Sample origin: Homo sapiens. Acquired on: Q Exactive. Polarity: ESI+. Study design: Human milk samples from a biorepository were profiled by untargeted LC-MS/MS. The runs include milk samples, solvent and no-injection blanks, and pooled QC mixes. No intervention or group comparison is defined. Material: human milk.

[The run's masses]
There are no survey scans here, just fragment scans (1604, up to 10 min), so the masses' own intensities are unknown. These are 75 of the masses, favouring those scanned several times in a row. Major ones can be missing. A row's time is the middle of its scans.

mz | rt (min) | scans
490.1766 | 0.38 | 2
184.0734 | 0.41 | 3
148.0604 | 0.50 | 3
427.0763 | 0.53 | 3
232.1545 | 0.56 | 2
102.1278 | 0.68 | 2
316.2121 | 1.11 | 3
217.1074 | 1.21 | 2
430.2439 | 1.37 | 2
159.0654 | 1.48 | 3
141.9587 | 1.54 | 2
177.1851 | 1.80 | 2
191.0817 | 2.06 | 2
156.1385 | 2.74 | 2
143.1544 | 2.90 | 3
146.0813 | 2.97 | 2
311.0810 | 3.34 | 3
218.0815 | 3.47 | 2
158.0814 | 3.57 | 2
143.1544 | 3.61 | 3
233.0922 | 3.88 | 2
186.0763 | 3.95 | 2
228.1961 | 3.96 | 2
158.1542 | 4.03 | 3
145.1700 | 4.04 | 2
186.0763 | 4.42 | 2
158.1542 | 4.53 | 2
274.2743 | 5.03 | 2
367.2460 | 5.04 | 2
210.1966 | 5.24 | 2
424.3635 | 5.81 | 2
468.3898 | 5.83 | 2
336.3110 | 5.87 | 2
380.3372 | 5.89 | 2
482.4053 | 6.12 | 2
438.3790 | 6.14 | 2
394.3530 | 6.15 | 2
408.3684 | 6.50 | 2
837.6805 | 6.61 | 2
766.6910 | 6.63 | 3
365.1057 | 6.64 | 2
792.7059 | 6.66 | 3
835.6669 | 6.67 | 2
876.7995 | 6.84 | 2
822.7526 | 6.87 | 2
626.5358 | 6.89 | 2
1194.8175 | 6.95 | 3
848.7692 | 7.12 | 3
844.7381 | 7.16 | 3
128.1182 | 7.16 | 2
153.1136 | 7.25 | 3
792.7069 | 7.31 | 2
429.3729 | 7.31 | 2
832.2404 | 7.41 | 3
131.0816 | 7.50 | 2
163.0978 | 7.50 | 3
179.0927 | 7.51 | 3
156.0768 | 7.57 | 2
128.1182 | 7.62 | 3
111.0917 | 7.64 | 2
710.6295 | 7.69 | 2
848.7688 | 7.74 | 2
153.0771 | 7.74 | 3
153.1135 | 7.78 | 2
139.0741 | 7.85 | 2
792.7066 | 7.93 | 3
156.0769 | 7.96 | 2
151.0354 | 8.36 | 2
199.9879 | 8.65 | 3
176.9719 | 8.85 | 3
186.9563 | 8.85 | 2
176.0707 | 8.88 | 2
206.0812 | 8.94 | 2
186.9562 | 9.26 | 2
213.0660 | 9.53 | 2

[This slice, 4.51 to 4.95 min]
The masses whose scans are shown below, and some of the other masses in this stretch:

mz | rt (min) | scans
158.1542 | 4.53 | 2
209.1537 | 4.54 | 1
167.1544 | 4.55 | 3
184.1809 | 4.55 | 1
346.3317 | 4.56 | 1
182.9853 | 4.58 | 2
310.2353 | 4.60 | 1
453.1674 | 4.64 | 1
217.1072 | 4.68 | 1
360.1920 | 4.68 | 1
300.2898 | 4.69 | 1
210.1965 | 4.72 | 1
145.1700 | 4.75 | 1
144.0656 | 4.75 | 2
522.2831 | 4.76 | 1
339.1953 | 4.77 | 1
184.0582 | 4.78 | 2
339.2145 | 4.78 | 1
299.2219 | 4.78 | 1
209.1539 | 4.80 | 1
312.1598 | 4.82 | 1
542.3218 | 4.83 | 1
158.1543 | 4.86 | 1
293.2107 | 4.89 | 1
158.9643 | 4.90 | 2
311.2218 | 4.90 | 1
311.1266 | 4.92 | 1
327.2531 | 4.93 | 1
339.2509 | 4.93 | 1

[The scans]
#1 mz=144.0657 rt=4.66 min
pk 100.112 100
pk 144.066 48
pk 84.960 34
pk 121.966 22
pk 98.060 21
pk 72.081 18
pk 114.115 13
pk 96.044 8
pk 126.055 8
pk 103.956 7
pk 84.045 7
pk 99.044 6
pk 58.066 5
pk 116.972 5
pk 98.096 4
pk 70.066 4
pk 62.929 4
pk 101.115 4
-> The ion is C6H10NO3+. This ion alone may not settle the call. Much of the strong signal is not assigned to this ion.

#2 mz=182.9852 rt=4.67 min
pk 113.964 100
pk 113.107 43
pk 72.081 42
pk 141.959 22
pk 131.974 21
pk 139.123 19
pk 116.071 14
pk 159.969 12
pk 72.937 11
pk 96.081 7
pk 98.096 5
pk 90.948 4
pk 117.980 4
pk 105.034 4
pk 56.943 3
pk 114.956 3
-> Likely inorganic or metal-containing ion. Estimated probability 0.80.

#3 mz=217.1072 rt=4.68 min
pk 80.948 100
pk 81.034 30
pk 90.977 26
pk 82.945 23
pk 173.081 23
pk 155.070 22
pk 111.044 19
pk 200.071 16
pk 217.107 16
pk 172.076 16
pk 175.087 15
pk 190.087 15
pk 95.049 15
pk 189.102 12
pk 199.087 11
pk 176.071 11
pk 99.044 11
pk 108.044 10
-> Ion formula probably C10H17O5+. The call may need more than this one scan. Much of the strong signal is not assigned to this ion.

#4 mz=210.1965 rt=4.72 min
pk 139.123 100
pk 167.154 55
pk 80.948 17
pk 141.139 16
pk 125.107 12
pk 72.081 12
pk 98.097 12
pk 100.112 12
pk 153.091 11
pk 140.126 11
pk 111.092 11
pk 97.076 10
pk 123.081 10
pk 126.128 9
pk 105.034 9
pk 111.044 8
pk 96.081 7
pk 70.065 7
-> Ion formula probably C12H24N3+. Estimated probability 0.89.
Peak formulas, by exact mass:
  167.154 C10H19N2+ loss of C2H5N
  141.139 C8H17N2+ loss of C4H7N
  139.123 C8H15N2+ loss of C4H9N
  126.128 C8H16N+ loss of C4H8N2
  125.107 C7H13N2+ loss of C5H11N
  111.092 C6H11N2+ loss of C6H13N
  100.112 C6H14N+
  98.097 C6H12N+
  97.076 C5H9N2+
  96.081 C6H10N+
  72.081 C4H10N+
  70.065 C4H8N+

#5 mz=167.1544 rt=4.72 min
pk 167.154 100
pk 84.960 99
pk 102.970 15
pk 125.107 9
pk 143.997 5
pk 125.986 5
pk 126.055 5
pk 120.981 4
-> Ion formula probably C10H19N2+. The call may need more than this one scan. Much of the strong signal is not assigned to this ion.

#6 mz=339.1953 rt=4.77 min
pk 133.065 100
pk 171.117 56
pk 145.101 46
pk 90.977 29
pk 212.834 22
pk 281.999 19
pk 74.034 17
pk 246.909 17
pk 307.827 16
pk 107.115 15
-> The ion is C22H27O3+. This scan alone may not settle the call. Estimated probability 0.97.
Peak formulas, by exact mass:
  171.117 C13H15+
  145.101 C11H13+
  133.065 C9H9O+

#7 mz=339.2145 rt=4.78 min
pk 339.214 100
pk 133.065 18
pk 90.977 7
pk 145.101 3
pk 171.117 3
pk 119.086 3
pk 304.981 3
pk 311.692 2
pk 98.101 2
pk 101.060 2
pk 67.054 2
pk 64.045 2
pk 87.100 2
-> Ion formula probably C17H32NaO5+.
Peak formulas, by exact mass:
  339.214 precursor
  171.117 C13H15+
  145.101 C11H13+
  133.065 C9H9O+
  119.086 C9H11+
  101.060 C5H9O2+
  67.054 C5H7+

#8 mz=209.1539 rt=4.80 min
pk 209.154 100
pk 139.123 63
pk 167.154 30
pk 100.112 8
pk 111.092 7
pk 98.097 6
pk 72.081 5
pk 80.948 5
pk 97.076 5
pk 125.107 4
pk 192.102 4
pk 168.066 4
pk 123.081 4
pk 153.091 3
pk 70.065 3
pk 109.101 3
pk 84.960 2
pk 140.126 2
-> Ion formula probably C13H21O2+. This scan alone may not settle the call.

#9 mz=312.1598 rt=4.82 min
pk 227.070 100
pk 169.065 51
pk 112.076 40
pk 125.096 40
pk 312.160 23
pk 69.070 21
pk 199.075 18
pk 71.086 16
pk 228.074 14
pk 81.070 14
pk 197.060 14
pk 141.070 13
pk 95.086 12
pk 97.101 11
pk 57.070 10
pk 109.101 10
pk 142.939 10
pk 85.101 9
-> [M+H]+ of C19H21NO3, probably Piperettine, O=C(C=CC=CC=Cc1ccc2c(c1)OCO2)N1CCCCC1. Estimated probability 0.72.
Peak formulas, by exact mass:
  312.160 precursor
  227.070 C14H11O3+ (*C(=O)C=CC=CC=Cc1ccc2c(c1)OCO2)
  199.075 C13H11O2+ (*C=CC=CC=Cc1ccc2c(c1)OCO2)
  197.060 C13H9O2+
  169.065 C12H9O+
  141.070 C11H9+
  125.096 C8H13O+
  112.076 C6H10NO+ (*C(=O)N1CCCCC1)
  109.101 C8H13+
  97.101 C7H13+
  95.086 C7H11+
  85.101 C6H13+
  81.070 C6H9+
  71.086 C5H11+
  69.070 C5H9+
  57.070 C4H9+
Possible structures for C19H21NO3 [M+H]+ (probability):
  Piperettine, O=C(C=CC=CC=Cc1ccc2c(c1)OCO2)N1CCCCC1, p=0.72
  not listed, p=0.28

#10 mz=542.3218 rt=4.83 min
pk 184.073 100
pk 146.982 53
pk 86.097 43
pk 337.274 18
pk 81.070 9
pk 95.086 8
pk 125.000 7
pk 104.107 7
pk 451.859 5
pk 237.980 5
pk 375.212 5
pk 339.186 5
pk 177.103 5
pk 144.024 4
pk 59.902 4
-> Ion formula probably C26H50NNaO7P+. Estimated probability 0.87.
Peak formulas, by exact mass:
  337.274 C21H37O3+
  146.982 C2H5NaO4P+
  104.107 C5H14NO+
  95.086 C7H11+
  86.097 C5H12N+
  81.070 C6H9+

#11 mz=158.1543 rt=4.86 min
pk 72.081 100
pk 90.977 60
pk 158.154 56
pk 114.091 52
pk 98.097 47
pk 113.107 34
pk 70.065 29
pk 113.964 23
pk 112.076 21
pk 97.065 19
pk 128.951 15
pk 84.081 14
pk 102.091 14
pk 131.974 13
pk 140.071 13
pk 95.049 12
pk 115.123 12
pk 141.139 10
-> Likely formula C9H19NO ([M+H]+, ion C9H20NO+). Estimated probability 0.88.
Peak formulas, by exact mass:
  158.154 precursor
  114.091 C6H12NO+ loss of C3H8
  102.091 C5H12NO+ loss of C4H8
  98.097 C6H12N+ loss of C3H8O
  84.081 C5H10N+ loss of C4H10O
  72.081 C4H10N+ loss of C5H10O
  70.065 C4H8N+ loss of C5H12O

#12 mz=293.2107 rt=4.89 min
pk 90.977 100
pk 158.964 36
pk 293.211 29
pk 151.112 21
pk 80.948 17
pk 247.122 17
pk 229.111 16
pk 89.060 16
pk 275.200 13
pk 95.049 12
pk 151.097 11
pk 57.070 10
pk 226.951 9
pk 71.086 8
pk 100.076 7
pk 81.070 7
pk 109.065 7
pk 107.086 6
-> Ion formula probably C18H29O3+. This scan alone may not settle the call. Much of the strong signal is not assigned to this ion.

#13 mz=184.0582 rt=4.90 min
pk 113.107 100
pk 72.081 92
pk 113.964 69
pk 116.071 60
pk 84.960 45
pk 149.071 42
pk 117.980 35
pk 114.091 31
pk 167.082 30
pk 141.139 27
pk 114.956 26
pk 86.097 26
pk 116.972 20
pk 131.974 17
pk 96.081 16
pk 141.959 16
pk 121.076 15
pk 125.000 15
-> Ion formula probably C6H11NNaO4+. Much of the strong signal is not assigned to this ion.

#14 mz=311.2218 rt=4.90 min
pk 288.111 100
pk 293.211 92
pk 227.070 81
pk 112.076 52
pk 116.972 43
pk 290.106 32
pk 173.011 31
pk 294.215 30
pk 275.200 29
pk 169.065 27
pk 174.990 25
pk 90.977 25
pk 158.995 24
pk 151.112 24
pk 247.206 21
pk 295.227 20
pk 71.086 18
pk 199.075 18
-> Mass differences fit H2O to 293.211, 2 H2O to 275.200, CH2O2 + H2O to 247.206. Fragments with one fitting formula: 151.112 C10H15O+, 71.086 C5H11+.

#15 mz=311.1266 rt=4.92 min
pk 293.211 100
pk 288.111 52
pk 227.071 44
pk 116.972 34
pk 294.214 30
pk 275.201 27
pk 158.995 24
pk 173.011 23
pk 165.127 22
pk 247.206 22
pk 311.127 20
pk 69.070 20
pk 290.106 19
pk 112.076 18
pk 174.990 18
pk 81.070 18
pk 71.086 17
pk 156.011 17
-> Fragments with one fitting formula: 165.127 C11H17O+, 112.076 C6H10NO+, 81.070 C6H9+, 71.086 C5H11+, 69.070 C5H9+.

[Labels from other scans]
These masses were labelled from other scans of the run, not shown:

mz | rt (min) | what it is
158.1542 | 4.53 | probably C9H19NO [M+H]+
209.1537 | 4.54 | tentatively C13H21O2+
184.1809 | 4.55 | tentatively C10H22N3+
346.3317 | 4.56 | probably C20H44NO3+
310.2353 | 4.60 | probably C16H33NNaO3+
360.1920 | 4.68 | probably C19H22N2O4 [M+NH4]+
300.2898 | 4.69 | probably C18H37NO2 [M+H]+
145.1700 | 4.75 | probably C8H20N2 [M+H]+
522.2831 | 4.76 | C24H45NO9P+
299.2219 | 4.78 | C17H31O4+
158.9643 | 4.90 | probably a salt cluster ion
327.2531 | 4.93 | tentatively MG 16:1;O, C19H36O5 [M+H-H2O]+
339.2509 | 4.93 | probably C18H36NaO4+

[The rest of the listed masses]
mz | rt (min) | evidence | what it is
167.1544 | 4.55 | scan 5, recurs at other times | tentatively C10H19N2+ (the spectrum may be mixed) (perhaps background, or a peak's tail)
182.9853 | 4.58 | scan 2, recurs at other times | probably an inorganic or metal-containing ion (perhaps background, or a peak's tail)
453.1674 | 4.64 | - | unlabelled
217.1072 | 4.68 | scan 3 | tentatively C10H17O5+ (the spectrum may be mixed)
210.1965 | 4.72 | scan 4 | tentatively C12H24N3+
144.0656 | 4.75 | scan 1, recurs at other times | probably C6H10NO3+ (the spectrum may be mixed) (perhaps background, or a peak's tail)
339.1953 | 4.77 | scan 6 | probably C22H27O3+
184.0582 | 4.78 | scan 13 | tentatively C6H11NNaO4+ (the spectrum may be mixed)
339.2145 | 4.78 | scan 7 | tentatively C17H32NaO5+
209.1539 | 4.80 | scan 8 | tentatively C13H21O2+
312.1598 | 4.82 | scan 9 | likely Piperettine, C19H21NO3 [M+H]+
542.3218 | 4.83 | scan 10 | tentatively C26H50NNaO7P+
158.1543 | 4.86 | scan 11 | probably C9H19NO [M+H]+
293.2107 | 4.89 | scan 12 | tentatively C18H29O3+ (the spectrum may be mixed)
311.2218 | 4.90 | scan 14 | unlabelled
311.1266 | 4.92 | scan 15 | unlabelled